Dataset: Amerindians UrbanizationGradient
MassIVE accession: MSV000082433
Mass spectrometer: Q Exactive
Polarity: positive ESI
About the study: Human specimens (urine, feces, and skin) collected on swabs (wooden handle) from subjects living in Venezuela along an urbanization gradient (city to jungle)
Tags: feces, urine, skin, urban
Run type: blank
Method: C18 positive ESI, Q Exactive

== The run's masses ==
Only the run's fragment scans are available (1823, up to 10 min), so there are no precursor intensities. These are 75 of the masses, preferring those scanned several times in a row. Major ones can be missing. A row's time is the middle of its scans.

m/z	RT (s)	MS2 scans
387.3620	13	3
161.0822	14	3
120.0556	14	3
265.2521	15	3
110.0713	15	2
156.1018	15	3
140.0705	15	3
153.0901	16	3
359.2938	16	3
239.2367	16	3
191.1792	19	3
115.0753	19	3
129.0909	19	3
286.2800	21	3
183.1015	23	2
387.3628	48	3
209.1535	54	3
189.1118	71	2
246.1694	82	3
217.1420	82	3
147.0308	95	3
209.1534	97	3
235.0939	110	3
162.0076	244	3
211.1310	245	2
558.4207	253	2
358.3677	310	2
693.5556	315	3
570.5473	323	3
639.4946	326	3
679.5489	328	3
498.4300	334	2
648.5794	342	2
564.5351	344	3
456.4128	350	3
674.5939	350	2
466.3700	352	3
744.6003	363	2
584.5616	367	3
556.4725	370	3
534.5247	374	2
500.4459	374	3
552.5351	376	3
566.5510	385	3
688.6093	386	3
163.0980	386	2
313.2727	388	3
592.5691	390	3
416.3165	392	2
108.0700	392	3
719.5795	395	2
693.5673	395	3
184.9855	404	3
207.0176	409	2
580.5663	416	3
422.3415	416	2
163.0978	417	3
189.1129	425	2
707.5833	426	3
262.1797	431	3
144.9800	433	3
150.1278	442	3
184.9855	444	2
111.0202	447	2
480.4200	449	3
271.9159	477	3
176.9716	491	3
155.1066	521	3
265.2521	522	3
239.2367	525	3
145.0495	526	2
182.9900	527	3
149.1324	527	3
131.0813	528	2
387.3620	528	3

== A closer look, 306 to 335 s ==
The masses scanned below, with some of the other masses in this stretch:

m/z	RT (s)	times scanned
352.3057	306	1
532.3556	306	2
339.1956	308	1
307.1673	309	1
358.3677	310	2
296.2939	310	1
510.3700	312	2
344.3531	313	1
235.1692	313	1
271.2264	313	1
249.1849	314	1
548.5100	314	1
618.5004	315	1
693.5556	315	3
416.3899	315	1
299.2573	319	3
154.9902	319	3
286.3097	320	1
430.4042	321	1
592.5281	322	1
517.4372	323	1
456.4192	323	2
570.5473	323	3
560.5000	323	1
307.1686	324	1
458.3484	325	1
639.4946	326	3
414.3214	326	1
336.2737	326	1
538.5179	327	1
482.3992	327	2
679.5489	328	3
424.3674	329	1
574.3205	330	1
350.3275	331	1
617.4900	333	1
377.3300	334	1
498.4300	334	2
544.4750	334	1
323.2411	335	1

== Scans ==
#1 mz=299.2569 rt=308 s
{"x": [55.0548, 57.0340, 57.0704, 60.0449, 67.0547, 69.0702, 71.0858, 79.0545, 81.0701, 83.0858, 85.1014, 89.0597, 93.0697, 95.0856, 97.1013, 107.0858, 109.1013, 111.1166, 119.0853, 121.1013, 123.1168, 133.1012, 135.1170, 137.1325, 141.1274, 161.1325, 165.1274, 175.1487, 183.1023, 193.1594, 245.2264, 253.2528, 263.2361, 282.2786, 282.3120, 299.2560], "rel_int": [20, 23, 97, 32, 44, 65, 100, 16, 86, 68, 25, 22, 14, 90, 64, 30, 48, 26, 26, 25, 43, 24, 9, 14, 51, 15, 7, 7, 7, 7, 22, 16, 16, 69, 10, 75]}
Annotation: Mass differences fit 2 H2O to 263.2361, CH2O2 to 253.2528, 3 H2O to 245.2264. By mass alone: 137.1325 C10H17+, 123.1168 C9H15+, 111.1166 C8H15+, 109.1013 C8H13+, 97.1013 C7H13+, 95.0856 C7H11+, 93.0697 C7H9+, 89.0597 C4H9O2+, 85.1014 C6H13+, 83.0858 C6H11+, 81.0701 C6H9+, 79.0545 C6H7+, 71.0858 C5H11+, 69.0702 C5H9+, 67.0547 C5H7+, 60.0449 C2H6NO+, 57.0704 C4H9+, 57.0340 C3H5O+, 55.0548 C4H7+. Often a marker: 89.0597 (polyethylene glycol unit); isomers are possible.

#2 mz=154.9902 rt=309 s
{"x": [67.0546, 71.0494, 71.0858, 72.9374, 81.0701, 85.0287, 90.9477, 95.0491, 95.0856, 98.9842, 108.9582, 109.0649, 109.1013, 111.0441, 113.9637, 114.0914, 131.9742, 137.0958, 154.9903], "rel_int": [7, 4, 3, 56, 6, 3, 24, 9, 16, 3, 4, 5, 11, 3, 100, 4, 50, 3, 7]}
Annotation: Reads as inorganic or metal-containing ion. Confidence 0.80.

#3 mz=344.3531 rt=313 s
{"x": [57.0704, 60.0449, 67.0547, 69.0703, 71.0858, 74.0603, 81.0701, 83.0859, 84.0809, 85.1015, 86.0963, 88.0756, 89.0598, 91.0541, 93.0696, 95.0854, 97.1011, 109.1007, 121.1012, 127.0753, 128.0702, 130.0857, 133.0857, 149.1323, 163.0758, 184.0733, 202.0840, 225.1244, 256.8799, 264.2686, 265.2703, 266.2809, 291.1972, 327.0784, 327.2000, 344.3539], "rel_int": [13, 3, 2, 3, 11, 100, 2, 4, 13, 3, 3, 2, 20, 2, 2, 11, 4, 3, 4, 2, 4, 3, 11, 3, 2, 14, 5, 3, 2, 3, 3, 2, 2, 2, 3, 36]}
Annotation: Likely formula C21H45NO2 ([M+H]+, ion C21H46NO2+). This scan alone may not settle the call. Confidence 0.79.
Candidates for C21H45NO2 [M+H]+, with the chance of each: 1-amino-3-octadecoxypropan-2-ol, CCCCCCCCCCCCCCCCCCOCC(O)CN, p=0.08; 2-amino-3-octadecoxypropan-1-ol, CCCCCCCCCCCCCCCCCCOCC(N)CO, p=0.03; not listed, p=0.89
Peak formulas, by exact mass: m/z 57.0704 C4H9+; m/z 71.0858 C5H11+; m/z 74.0603 C3H8NO+; m/z 84.0809 C5H10N+; m/z 95.0854 C7H11+; m/z 344.3539 precursor

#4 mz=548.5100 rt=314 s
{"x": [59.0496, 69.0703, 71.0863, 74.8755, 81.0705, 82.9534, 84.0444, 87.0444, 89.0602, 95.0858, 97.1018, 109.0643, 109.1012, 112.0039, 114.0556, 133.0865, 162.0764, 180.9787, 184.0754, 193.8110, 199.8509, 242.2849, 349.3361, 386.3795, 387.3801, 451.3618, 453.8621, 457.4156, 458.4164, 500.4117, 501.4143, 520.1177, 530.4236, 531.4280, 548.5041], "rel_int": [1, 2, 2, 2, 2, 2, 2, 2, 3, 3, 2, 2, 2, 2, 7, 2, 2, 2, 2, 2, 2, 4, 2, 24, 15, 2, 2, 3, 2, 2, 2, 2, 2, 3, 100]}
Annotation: By mass alone: 133.0865 C6H13O3+, 114.0556 C5H8NO2+, 112.0039 C4H2NO3+, 109.1012 C8H13+, 97.1018 C7H13+, 95.0858 C7H11+, 89.0602 C4H9O2+, 87.0444 C4H7O2+, 84.0444 C4H6NO+, 81.0705 C6H9+, 71.0863 C5H11+, 69.0703 C5H9+, 59.0496 C3H7O+.

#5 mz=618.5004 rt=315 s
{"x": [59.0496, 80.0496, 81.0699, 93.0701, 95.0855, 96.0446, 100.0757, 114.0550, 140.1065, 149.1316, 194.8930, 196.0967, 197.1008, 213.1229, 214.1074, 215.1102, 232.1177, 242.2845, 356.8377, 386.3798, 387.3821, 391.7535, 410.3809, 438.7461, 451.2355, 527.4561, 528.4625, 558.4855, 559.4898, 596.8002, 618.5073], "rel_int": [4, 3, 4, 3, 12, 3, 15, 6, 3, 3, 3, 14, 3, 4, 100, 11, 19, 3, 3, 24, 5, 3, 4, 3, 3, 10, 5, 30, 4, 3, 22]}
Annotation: By mass alone: 114.0550 C5H8NO2+, 95.0855 C7H11+.

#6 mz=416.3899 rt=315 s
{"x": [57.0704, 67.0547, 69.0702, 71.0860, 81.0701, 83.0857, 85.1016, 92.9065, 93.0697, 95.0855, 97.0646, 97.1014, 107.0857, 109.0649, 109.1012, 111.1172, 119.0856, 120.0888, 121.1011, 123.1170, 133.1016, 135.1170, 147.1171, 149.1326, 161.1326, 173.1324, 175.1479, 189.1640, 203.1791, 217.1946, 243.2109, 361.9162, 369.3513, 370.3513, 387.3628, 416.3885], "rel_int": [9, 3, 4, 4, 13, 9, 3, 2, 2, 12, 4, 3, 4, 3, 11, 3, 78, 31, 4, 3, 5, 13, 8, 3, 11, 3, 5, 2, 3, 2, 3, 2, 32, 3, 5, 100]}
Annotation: By mass alone: 161.1326 C12H17+, 147.1171 C11H15+, 135.1170 C10H15+, 133.1016 C10H13+, 121.1011 C9H13+, 119.0856 C9H11+, 109.1012 C8H13+, 107.0857 C8H11+, 95.0855 C7H11+, 83.0857 C6H11+, 81.0701 C6H9+, 57.0704 C4H9+.

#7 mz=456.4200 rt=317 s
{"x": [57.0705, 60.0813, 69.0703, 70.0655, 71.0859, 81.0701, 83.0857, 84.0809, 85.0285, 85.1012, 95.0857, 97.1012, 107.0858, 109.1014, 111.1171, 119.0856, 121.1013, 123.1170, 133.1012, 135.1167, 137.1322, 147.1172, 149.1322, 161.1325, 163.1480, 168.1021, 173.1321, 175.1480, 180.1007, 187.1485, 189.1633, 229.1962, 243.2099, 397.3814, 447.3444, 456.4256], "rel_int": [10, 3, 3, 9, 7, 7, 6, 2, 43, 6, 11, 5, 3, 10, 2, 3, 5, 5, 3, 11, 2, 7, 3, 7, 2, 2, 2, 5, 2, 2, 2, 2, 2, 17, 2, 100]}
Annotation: By mass alone: 161.1325 C12H17+, 149.1322 C11H17+, 147.1172 C11H15+, 135.1167 C10H15+, 133.1012 C10H13+, 123.1170 C9H15+, 121.1013 C9H13+, 119.0856 C9H11+, 111.1171 C8H15+, 109.1014 C8H13+, 107.0858 C8H11+, 97.1012 C7H13+, 95.0857 C7H11+, 85.1012 C6H13+, 85.0285 C4H5O2+, 84.0809 C5H10N+, 83.0857 C6H11+, 81.0701 C6H9+, 71.0859 C5H11+, 70.0655 C4H8N+, 69.0703 C5H9+, 60.0813 C3H10N+, 57.0705 C4H9+. Often a marker: 85.0285 (the acylcarnitine marker), 70.0655 (proline immonium); isomers are possible.

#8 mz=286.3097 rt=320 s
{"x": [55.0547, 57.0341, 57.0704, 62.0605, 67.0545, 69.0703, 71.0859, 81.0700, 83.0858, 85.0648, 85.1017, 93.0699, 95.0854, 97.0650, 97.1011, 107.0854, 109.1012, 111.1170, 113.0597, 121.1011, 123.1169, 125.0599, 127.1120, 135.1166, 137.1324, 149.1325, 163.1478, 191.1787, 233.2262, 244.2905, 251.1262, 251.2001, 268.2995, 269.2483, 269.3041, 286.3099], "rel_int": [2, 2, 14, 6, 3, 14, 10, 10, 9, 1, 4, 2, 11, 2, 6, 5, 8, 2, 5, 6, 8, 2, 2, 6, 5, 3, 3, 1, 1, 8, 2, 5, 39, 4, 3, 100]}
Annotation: Ion formula C18H40NO+; adduct and structure open. Confidence 0.98.
Peak formulas, by exact mass: m/z 55.0547 C4H7+; m/z 57.0341 C3H5O+; m/z 57.0704 C4H9+; m/z 62.0605 C2H8NO+; m/z 67.0545 C5H7+; m/z 69.0703 C5H9+; m/z 71.0859 C5H11+; m/z 81.0700 C6H9+; m/z 83.0858 C6H11+; m/z 85.1017 C6H13+; m/z 95.0854 C7H11+; m/z 97.1011 C7H13+; m/z 109.1012 C8H13+; m/z 111.1170 C8H15+; m/z 123.1169 C9H15+; m/z 127.1120 C8H15O+; m/z 137.1324 C10H17+; m/z 268.2995 C18H38N+ (H2O lost); m/z 286.3099 precursor

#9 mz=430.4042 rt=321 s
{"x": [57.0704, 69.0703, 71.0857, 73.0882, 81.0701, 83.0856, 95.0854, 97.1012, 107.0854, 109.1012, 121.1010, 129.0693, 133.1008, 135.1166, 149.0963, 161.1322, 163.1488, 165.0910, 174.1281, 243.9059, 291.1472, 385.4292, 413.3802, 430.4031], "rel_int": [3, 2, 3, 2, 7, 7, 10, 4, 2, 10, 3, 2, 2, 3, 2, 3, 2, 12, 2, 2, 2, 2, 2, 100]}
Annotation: Mass differences fit NH3 to 413.3802. By mass alone: 174.1281 C12H16N+, 163.1488 C12H19+, 161.1322 C12H17+, 135.1166 C10H15+, 133.1008 C10H13+, 129.0693 C10H9+, 121.1010 C9H13+, 109.1012 C8H13+, 107.0854 C8H11+, 97.1012 C7H13+, 95.0854 C7H11+, 83.0856 C6H11+, 81.0701 C6H9+, 71.0857 C5H11+, 69.0703 C5H9+, 57.0704 C4H9+.

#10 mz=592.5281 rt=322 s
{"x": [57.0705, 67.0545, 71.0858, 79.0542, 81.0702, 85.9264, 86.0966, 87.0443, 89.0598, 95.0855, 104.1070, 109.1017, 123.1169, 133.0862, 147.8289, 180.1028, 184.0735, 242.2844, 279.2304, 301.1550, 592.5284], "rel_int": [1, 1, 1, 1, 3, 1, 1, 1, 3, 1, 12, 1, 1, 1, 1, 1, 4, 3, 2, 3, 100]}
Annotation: By mass alone: 133.0862 C6H13O3+, 123.1169 C9H15+, 109.1017 C8H13+, 104.1070 C5H14NO+, 95.0855 C7H11+, 89.0598 C4H9O2+, 87.0443 C4H7O2+, 86.0966 C5H12N+, 81.0702 C6H9+, 71.0858 C5H11+, 67.0545 C5H7+, 57.0705 C4H9+. Often a marker: 104.1070 (choline), 89.0598 (polyethylene glycol unit); isomers are possible.

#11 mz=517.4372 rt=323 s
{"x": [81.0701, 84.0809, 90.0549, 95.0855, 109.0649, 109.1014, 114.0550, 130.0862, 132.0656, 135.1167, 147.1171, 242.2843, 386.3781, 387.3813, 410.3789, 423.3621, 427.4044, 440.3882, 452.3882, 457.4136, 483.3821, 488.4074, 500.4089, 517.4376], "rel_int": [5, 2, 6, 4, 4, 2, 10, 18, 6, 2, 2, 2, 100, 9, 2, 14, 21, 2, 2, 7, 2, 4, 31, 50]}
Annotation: Ion formula probably C32H57N2O3+. Confidence 0.59.
Peak formulas, by exact mass: m/z 81.0701 C6H9+; m/z 90.0549 C3H8NO2+; m/z 109.0649 C7H9O+; m/z 114.0550 C5H8NO2+; m/z 130.0862 C6H12NO2+; m/z 132.0656 C5H10NO3+; m/z 386.3781 C27H48N+; m/z 423.3621 C30H47O+; m/z 427.4044 C29H51N2+ (C3H6O3 lost); m/z 457.4136 C30H53N2O+ (C2H4O2 lost); m/z 500.4089 C32H54NO3+ (NH3 lost); m/z 517.4376 precursor

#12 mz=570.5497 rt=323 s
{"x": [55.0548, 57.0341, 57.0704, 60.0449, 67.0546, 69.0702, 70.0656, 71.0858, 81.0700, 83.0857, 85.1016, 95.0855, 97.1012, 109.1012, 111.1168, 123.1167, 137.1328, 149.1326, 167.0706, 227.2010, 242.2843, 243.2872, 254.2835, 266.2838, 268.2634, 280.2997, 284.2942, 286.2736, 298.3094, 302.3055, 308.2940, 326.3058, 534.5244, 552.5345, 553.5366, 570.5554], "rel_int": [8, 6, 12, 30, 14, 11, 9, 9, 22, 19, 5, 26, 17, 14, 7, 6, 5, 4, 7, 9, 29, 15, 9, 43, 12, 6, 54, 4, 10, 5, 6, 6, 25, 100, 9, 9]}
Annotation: By mass alone: 123.1167 C9H15+, 111.1168 C8H15+, 109.1012 C8H13+, 97.1012 C7H13+, 95.0855 C7H11+, 83.0857 C6H11+, 81.0700 C6H9+, 71.0858 C5H11+, 70.0656 C4H8N+, 69.0702 C5H9+, 67.0546 C5H7+, 60.0449 C2H6NO+, 57.0704 C4H9+, 57.0341 C3H5O+, 55.0548 C4H7+.

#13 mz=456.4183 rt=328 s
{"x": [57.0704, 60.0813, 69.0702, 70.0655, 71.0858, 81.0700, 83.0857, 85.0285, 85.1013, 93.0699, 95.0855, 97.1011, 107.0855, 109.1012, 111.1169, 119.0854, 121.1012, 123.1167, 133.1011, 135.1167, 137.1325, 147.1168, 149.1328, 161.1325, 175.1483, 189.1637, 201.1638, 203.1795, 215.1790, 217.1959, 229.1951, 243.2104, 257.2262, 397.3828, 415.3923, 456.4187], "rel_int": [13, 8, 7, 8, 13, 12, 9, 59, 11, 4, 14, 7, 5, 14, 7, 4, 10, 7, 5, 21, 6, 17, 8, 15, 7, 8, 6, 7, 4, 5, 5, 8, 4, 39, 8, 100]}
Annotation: By mass alone: 161.1325 C12H17+, 149.1328 C11H17+, 147.1168 C11H15+, 137.1325 C10H17+, 135.1167 C10H15+, 133.1011 C10H13+, 123.1167 C9H15+, 121.1012 C9H13+, 119.0854 C9H11+, 111.1169 C8H15+, 109.1012 C8H13+, 107.0855 C8H11+, 97.1011 C7H13+, 95.0855 C7H11+, 93.0699 C7H9+, 85.1013 C6H13+, 85.0285 C4H5O2+, 83.0857 C6H11+, 81.0700 C6H9+, 71.0858 C5H11+, 70.0655 C4H8N+, 69.0702 C5H9+, 60.0813 C3H10N+, 57.0704 C4H9+. Often a marker: 85.0285 (the acylcarnitine marker); isomers are possible.

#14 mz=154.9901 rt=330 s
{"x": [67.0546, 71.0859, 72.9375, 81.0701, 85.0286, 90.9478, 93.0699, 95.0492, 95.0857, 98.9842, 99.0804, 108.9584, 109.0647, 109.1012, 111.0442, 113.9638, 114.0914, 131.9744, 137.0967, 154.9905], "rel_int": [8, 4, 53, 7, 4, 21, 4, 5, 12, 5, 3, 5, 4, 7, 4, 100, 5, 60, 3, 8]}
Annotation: Reads as inorganic or metal-containing ion. Confidence 0.80.

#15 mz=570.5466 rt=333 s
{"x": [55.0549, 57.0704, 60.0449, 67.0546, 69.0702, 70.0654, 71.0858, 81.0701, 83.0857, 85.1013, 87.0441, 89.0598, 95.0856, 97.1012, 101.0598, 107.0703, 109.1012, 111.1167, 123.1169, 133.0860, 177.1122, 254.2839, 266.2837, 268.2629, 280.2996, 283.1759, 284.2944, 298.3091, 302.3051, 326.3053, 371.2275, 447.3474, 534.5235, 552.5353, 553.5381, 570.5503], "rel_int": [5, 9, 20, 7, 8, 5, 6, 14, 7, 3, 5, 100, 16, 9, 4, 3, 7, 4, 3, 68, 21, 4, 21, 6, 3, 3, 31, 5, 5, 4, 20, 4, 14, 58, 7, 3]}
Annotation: Tentatively the lipid Cer 35:0;O3 (C35H71NO4, [M+H]+). Confidence 0.64.
Peak formulas, by exact mass: m/z 55.0549 C4H7+; m/z 57.0704 C4H9+; m/z 60.0449 C2H6NO+; m/z 67.0546 C5H7+; m/z 69.0702 C5H9+; m/z 70.0654 C4H8N+; m/z 71.0858 C5H11+; m/z 81.0701 C6H9+; m/z 83.0857 C6H11+; m/z 87.0441 C4H7O2+; m/z 95.0856 C7H11+; m/z 97.1012 C7H13+; m/z 109.1012 C8H13+; m/z 254.2839 C17H36N+; m/z 266.2837 C18H36N+; m/z 268.2629 C17H34NO+; m/z 284.2944 C18H38NO+; m/z 298.3091 C19H40NO+; m/z 302.3051 C18H40NO2+; m/z 534.5235 C35H68NO2+ (2 H2O lost); m/z 552.5353 C35H70NO3+ (H2O lost); m/z 570.5503 precursor

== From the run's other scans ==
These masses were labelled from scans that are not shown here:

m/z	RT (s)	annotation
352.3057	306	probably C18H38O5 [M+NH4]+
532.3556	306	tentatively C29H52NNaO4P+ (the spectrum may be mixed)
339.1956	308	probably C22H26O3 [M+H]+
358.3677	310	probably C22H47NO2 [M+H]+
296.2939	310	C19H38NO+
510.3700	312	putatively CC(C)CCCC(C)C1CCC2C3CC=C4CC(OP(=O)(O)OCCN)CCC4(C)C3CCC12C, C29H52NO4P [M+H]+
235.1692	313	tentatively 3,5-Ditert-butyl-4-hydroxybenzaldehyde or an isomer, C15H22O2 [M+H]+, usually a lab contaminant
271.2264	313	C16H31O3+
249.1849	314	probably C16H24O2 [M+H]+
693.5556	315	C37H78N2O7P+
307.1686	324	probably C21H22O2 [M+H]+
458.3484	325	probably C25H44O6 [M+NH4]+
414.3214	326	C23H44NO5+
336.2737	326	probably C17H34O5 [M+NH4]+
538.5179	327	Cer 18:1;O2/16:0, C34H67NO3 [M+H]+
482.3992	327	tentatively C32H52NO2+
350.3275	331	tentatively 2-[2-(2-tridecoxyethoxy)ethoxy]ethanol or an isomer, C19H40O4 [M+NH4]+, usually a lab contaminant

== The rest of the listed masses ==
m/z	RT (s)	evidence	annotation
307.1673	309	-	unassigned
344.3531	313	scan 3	probably C21H45NO2 [M+H]+
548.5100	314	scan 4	unassigned
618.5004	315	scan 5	unassigned
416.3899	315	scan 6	unassigned
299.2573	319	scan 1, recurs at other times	unassigned (perhaps background, or a peak's tail)
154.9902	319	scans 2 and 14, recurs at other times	probably an inorganic or metal-containing ion (perhaps background, or a peak's tail)
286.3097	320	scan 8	C18H40NO+
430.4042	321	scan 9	unassigned
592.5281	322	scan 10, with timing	probably [M+Na]+ of the molecule that gives 570.5473 (tentatively Cer 35:0;O3)
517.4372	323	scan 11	tentatively C32H57N2O3+
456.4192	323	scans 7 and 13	unassigned
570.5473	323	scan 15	tentatively Cer 35:0;O3, C35H71NO4 [M+H]+
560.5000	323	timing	probably [M+Na]+ of the molecule that gives 538.5179 (Cer 18:1;O2/16:0)
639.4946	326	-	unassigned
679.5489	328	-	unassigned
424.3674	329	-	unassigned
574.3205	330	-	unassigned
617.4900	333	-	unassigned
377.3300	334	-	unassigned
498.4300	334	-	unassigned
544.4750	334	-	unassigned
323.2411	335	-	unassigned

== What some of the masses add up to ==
- At 323 s, 2 masses probably come from one molecule, tentatively Cer 35:0;O3 (C35H71NO4): 570.5473 [M+H]+ and 592.5281 [M+Na]+.
- At 327 s, 2 masses probably come from one molecule, Cer 18:1;O2/16:0 (C34H67NO3): 538.5179 [M+H]+ and 560.5000 [M+Na]+.